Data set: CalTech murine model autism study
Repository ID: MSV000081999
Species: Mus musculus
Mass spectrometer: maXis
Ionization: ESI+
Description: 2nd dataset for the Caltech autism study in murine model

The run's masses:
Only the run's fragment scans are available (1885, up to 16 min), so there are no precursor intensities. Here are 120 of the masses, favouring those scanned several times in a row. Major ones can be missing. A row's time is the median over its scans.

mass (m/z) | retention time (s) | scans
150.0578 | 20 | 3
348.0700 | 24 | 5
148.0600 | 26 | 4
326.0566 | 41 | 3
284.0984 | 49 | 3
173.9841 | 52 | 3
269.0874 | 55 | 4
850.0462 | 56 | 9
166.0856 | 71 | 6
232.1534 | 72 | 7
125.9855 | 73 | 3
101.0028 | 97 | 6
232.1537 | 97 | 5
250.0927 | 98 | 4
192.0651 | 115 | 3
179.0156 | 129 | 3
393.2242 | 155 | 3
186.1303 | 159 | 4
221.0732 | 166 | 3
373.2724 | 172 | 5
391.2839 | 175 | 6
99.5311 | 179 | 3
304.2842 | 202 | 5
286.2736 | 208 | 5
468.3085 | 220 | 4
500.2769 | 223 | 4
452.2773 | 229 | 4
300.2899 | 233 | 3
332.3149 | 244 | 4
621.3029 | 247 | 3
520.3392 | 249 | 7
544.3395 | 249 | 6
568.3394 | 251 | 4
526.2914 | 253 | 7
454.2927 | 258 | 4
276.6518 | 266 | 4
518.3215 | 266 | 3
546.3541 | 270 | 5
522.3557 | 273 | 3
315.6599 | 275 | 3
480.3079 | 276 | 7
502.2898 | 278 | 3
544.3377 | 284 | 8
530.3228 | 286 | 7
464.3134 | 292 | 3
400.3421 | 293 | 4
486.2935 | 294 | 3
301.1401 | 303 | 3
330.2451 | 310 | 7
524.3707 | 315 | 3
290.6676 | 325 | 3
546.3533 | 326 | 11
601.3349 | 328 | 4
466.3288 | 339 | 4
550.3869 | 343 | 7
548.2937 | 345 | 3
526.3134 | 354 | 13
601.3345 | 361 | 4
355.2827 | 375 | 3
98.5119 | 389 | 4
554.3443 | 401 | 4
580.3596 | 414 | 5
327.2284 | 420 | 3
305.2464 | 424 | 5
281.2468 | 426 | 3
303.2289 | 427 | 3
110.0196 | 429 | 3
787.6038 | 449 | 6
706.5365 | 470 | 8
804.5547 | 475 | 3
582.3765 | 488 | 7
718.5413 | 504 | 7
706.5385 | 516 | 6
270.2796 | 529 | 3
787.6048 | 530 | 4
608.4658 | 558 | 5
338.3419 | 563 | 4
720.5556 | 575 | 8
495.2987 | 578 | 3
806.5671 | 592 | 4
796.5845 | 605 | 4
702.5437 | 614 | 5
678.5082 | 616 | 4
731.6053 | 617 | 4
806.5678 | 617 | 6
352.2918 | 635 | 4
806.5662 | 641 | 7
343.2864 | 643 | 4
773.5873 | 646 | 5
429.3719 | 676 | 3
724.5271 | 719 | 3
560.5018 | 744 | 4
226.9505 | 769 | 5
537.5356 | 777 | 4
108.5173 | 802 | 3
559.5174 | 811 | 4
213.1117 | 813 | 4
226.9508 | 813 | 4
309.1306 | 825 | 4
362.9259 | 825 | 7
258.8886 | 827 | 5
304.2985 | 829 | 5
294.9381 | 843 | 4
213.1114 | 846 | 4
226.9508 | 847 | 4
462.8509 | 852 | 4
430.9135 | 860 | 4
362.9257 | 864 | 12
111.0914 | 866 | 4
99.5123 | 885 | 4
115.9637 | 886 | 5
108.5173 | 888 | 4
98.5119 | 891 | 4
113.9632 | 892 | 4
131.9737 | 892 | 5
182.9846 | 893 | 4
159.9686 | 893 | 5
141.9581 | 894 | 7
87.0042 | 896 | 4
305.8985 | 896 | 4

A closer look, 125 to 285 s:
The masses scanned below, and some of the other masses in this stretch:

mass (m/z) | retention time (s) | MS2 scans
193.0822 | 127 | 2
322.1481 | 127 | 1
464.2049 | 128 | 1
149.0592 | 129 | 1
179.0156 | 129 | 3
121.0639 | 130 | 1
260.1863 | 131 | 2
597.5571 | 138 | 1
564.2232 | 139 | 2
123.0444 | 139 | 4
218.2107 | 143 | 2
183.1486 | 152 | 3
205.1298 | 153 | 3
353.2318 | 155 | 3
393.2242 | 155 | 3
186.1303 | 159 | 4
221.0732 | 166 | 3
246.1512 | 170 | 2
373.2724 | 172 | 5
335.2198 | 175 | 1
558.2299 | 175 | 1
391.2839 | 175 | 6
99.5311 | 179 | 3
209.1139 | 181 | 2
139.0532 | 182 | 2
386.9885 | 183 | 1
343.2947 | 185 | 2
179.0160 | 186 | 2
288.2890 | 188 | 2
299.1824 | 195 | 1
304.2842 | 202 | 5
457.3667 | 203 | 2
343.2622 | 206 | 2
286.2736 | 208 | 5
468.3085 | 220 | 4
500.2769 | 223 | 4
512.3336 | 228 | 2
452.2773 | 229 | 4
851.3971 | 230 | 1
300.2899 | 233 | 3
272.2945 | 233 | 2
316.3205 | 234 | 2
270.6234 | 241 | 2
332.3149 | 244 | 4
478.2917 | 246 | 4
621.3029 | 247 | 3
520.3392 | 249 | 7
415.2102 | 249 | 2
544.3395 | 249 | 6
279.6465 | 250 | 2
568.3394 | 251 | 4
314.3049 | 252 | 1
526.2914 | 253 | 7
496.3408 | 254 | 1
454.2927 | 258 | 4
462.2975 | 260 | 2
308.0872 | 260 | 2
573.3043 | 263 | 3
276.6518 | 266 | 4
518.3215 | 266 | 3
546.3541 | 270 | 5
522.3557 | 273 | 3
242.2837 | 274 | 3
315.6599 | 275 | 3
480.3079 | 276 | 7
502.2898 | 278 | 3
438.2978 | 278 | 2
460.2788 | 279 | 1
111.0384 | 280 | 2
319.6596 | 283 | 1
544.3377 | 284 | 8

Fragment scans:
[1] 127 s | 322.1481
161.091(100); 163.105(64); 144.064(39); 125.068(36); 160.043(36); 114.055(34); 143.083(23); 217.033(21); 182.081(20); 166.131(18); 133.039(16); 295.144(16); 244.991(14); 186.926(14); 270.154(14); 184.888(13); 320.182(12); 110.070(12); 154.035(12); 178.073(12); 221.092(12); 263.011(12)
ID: By mass alone: 161.091 C6H13N2O3+, 114.055 C5H8NO2+. Formula: undetermined. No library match.

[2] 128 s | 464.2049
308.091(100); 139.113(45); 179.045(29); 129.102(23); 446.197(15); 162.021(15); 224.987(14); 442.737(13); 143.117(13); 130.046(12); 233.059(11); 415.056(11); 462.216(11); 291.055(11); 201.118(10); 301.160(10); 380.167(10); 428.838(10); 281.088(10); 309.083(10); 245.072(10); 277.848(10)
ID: Ion formula probably C19H34N3O8S+.
Structure candidates for C19H33N3O8S [M+H]+, most likely first:
- 0.21 GSHNA, CCCCCC1OC(O)CC1SCC(NC(=O)CCC(N)C(=O)O)C(=O)NCC(=O)O
- 0.16 4-hydroxynonenal glutathione, CCCCCC(O)C(CC=O)SCC(NC(=O)CCC(N)C(=O)O)C(=O)NCC(=O)O
- 0.63 something else
Assigned peaks:
- 129.102 C6H13N2O+
- 143.117 C7H15N2O+
- 162.021 C5H8NO3S+
- 179.045 C8H7N2O3+
- 245.072 C13H13N2OS+
- 301.160 C10H25N2O8+
- 308.091 C10H18N3O6S+
- 380.167 C19H26NO7+

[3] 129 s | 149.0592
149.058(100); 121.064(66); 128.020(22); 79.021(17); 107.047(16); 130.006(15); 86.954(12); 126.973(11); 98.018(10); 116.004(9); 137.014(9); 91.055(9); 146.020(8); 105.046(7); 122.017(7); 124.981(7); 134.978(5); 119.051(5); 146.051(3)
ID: Ion C9H9O2+, likely [M+H]+ of C9H8O2; structure open.

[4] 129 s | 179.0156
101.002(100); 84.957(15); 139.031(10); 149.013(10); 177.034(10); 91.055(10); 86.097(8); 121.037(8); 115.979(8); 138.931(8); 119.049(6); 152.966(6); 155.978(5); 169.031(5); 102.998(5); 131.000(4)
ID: Ion formula probably C4H12NaO2S2+. This scan alone may not settle the call.
Assigned peaks:
- 101.002 C2H6NaOS+ (loss of C2H6OS)

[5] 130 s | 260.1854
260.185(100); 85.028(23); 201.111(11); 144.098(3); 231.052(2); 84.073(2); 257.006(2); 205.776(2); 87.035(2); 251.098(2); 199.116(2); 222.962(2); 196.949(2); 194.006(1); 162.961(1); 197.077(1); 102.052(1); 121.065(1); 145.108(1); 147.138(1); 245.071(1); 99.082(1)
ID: Composition C13H26NO4+; not identified further.
Assigned peaks:
- 85.028 C4H5O2+
- 121.065 C8H9O+
- 147.138 C8H19O2+
- 201.111 C10H17O4+ (loss of C3H9N)
- 260.185 precursor

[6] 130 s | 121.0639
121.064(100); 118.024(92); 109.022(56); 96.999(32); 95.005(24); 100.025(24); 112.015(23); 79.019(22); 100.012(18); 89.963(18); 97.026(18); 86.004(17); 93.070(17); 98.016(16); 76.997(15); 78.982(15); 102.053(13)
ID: Ion formula probably C8H9O+. This scan alone may not settle the call. Some main peaks are unassigned, so the spectrum may be mixed.

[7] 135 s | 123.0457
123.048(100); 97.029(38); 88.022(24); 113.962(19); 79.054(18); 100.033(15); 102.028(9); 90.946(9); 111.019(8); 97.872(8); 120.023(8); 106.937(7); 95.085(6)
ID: By mass alone: 97.029 C5H5O2+, 79.054 C6H7+. Formula: undetermined. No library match.

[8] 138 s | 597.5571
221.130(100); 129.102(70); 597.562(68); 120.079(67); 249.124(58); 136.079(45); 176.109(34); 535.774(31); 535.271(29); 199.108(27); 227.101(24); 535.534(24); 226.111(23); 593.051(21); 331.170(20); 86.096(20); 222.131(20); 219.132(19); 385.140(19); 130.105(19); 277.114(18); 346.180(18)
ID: By mass alone: 129.102 C6H13N2O+, 86.096 C5H12N+. Formula: undetermined. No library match.

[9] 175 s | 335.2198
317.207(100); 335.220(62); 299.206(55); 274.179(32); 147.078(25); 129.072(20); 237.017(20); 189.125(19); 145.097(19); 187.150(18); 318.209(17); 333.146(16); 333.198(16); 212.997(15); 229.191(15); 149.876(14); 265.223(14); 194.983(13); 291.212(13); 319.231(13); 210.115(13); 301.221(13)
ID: Composition C20H31O4+; not identified further. This scan alone may not settle the call. Some main peaks are unassigned, so the spectrum may be mixed.

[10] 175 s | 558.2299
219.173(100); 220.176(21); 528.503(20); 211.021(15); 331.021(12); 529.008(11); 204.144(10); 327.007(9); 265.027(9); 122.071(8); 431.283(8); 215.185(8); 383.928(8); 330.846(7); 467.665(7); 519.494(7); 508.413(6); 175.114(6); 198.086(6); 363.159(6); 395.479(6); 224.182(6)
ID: Ion C25H40N3O7S2+, likely [M+H]+ of C25H39N3O7S2; structure open. Likely class: Carboxylic acids and derivatives. This scan alone may not settle the call.
Structure candidates for C25H39N3O7S2 [M+H]+, most likely first:
- 0.16 CC(C)(C)c1cc(CSSCC(NC(=O)CCC(N)C(=O)O)C(=O)NCC(=O)O)cc(C(C)(C)C)c1O (in silico)
- 0.84 something else
Assigned peaks:
- 122.071 C6H8N3+
- 175.114 C9H19OS+
- 211.021 C13H7OS+
- 219.173 C15H23O+

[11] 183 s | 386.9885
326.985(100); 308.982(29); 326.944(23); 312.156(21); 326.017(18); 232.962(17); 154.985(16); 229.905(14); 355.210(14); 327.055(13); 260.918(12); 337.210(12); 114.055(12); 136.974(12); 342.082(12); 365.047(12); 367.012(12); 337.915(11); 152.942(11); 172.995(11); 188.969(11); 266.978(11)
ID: Ion formula probably C11H11Cl2F2N4O3S+.
Structure candidates for C11H10Cl2F2N4O3S [M+H]+, most likely first:
- 0.35 Sulfentrazone, Cc1nn(-c2cc(NS(C)(=O)=O)c(Cl)cc2Cl)c(=O)n1C(F)F
- 0.65 something else
Assigned peaks:
- 114.055 C5H8NO2+
- 152.942 C3Cl2FN2+
- 326.017 C10H11ClF2N3O3S+ (loss of CClN)
- 326.985 C9H7Cl2F2N4O3+ (loss of C2H4S)

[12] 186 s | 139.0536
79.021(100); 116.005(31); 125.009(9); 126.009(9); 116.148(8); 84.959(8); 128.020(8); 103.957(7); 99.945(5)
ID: Ion C3H11N2O2S+, likely [M+H]+ of C3H10N2O2S; structure open. This scan alone may not settle the call.
Assigned peaks:
- 79.021 C2H7OS+ (loss of CH4N2O)

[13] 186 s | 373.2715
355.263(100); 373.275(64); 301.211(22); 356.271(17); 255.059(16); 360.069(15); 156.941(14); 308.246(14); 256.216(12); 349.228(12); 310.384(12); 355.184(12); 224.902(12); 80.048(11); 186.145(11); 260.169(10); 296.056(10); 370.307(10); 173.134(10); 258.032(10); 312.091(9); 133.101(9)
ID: By mass alone: 133.101 C10H13+. Tentative formulas, best first: C24H37O3+ 0.35. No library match.

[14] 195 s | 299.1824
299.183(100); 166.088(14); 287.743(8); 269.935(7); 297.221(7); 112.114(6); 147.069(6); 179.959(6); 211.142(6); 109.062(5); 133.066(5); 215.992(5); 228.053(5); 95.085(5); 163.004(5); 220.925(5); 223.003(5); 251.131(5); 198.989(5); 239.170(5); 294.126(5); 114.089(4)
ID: By mass alone: 95.085 C7H11+. Formula: undetermined. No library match.

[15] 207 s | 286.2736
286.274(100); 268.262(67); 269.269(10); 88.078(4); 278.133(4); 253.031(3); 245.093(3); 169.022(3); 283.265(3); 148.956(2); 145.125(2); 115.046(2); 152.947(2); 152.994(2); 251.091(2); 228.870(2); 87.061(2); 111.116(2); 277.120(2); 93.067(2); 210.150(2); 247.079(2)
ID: Ion C17H36NO2+, likely [M+H]+ of C17H35NO2; structure open.
Assigned peaks:
- 268.262 C17H34NO+ (loss of H2O)
- 286.274 precursor

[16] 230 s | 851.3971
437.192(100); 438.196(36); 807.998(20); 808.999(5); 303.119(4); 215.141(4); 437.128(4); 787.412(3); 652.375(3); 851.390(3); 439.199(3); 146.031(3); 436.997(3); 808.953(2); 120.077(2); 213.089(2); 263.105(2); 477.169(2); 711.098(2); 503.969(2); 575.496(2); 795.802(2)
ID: Ion formula probably C48H60NaO12+.
Assigned peaks:
- 303.119 C15H20NaO5+
- 437.192 C24H30NaO6+
- 851.390 precursor

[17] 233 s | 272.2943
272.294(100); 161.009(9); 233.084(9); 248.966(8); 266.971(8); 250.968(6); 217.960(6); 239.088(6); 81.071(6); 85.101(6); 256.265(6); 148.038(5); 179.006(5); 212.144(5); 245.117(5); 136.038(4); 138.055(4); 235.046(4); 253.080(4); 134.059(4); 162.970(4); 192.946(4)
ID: Ion formula probably C17H38NO+. Possibly formed in the source.

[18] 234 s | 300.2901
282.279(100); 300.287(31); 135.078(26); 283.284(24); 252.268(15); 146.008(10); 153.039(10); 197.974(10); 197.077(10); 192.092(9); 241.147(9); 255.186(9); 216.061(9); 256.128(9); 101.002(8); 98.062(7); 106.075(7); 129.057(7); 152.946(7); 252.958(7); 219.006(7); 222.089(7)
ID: Composition C18H38NO2+; not identified further.
Assigned peaks:
- 252.268 C17H34N+ (loss of CH4O2)
- 282.279 C18H36NO+ (loss of H2O)
- 300.287 precursor

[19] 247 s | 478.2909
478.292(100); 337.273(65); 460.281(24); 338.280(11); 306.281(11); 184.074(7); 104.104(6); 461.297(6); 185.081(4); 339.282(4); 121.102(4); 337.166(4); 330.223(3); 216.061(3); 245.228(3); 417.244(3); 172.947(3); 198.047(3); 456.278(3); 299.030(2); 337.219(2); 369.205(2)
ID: Composition C23H45NO7P+; not identified further. Likely class: Glycerophospholipids.
Assigned peaks:
- 337.273 C21H37O3+
- 338.280 C17H41NO3P+
- 460.281 C23H43NO6P+ (loss of H2O)
- 478.292 precursor

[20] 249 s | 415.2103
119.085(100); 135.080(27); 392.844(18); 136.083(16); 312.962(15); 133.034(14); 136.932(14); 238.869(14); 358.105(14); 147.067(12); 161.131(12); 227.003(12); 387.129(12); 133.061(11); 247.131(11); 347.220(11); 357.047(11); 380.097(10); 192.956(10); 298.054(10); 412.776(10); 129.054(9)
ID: Composition C24H31O6+; not identified further.

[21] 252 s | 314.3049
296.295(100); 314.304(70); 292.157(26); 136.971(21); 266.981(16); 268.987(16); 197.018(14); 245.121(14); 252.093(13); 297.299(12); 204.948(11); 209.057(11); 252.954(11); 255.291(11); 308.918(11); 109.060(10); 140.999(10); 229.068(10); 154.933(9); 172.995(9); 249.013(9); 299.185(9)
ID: Composition C19H40NO2+; not identified further. Some main peaks are unassigned, so the spectrum may be mixed.

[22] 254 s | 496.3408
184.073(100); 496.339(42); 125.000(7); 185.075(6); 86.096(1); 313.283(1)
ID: Ion formula probably C24H51NO7P+. Likely class: Glycerophospholipids.
Assigned peaks:
- 125.000 C2H6O4P+
- 184.073 C5H15NO4P+
- 496.339 precursor

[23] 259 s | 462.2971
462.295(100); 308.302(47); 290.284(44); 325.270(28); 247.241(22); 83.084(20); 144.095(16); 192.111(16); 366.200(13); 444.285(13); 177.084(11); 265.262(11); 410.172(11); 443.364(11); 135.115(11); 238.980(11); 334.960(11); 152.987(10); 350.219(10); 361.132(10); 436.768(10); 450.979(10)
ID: Mass differences fit H2O to 444.285. By mass alone: 83.084 C6H11+. Formula: undetermined. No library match.

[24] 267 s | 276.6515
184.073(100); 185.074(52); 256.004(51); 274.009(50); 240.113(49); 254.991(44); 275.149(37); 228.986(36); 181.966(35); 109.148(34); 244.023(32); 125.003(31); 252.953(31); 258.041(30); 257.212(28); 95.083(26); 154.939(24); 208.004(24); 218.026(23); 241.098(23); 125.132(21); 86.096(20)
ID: Formula: undetermined. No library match.

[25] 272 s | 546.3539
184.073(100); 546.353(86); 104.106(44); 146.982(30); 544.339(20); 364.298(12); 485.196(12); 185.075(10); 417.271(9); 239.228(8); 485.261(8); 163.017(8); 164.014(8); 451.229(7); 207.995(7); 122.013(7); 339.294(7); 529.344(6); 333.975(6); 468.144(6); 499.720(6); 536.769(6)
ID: Ion C28H53NO7P+, likely [M+H]+ of C28H52NO7P; structure open. Likely class: Glycerophospholipids.
Assigned peaks:
- 104.106 C5H14NO+
- 184.073 C5H15NO4P+
- 364.298 C26H38N+
- 546.353 precursor

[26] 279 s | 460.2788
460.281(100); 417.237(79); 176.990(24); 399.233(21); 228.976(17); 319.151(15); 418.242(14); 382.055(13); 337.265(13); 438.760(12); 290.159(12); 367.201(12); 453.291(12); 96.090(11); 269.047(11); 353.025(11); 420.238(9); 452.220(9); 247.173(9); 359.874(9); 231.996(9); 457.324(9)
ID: Probably LPE O-16:1, C21H44NO6P, as [M+Na]+.

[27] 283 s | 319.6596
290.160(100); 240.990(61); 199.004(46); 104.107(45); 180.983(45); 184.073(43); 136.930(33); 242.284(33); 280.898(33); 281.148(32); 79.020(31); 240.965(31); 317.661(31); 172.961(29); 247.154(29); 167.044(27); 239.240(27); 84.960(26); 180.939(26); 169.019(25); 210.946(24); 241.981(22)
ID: By mass alone: 104.107 C5H14NO+. Formula: undetermined. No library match.

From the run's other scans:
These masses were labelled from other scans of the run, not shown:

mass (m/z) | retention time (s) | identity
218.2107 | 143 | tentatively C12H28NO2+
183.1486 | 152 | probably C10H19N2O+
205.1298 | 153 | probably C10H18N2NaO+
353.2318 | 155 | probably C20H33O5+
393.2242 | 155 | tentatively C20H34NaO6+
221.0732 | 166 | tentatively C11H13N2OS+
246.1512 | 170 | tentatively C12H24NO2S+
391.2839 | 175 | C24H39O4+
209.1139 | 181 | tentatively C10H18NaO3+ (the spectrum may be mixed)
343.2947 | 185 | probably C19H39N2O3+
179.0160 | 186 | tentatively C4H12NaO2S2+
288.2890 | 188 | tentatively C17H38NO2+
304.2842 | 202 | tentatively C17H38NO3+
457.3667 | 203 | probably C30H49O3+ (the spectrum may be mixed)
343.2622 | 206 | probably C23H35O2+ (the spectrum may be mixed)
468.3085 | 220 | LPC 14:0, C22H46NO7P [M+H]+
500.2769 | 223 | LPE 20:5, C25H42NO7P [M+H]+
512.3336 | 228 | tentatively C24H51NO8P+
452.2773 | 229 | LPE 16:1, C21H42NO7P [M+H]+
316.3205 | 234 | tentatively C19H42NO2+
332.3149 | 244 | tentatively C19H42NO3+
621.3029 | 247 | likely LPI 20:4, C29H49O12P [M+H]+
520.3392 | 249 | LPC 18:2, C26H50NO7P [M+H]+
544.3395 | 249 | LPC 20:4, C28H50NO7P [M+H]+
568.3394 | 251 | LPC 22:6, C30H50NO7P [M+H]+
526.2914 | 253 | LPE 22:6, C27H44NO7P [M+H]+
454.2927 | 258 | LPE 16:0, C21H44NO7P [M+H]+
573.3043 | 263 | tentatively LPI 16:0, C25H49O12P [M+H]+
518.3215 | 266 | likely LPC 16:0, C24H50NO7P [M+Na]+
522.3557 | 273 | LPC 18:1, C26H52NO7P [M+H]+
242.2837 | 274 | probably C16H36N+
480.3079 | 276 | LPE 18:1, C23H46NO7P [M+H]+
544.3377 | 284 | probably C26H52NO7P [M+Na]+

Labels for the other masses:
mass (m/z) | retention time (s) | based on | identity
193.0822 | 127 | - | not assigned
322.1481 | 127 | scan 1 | not assigned
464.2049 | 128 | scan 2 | tentatively C19H34N3O8S+
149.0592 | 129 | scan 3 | probably C9H8O2 [M+H]+
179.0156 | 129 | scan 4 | tentatively C4H12NaO2S2+
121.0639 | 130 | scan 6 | tentatively C8H9O+ (the spectrum may be mixed)
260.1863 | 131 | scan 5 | C13H26NO4+
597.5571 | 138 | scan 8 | not assigned
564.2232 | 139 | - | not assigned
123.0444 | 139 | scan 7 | not assigned
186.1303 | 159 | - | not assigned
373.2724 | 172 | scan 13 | not assigned
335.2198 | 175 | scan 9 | probably C20H31O4+ (the spectrum may be mixed)
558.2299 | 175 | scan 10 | probably C25H39N3O7S2 [M+H]+
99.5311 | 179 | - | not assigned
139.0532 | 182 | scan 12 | probably C3H10N2O2S [M+H]+
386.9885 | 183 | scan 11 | tentatively C11H11Cl2F2N4O3S+
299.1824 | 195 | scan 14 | not assigned
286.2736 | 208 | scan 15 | probably C17H35NO2 [M+H]+
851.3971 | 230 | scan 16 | tentatively C48H60NaO12+
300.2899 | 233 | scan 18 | C18H38NO2+
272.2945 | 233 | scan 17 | tentatively C17H38NO+
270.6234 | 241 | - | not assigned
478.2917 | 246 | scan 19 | C23H45NO7P+
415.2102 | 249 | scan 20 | probably C24H31O6+
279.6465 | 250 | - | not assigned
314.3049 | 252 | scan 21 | probably C19H40NO2+ (the spectrum may be mixed)
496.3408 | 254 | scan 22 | tentatively C24H51NO7P+
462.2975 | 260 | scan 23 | not assigned
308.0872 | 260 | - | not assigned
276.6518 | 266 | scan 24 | not assigned
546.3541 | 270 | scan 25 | probably C28H52NO7P [M+H]+
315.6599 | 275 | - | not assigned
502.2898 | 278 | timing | probably [M+Na]+ of the molecule that gives 480.3079 (LPE 18:1)
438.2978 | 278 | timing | probably [M+H]+ of the molecule that gives 460.2788 (likely LPE O-16:1)
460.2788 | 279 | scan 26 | likely LPE O-16:1, C21H44NO6P [M+Na]+
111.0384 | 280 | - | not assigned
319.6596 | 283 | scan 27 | not assigned

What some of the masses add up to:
- At 276 s, 2 masses probably come from one molecule, LPE 18:1 (C23H46NO7P): 480.3079 [M+H]+ and 502.2898 [M+Na]+.
- At 279 s, 2 masses probably come from one molecule, likely LPE O-16:1 (C21H44NO6P): 460.2788 [M+Na]+ and 438.2978 [M+H]+.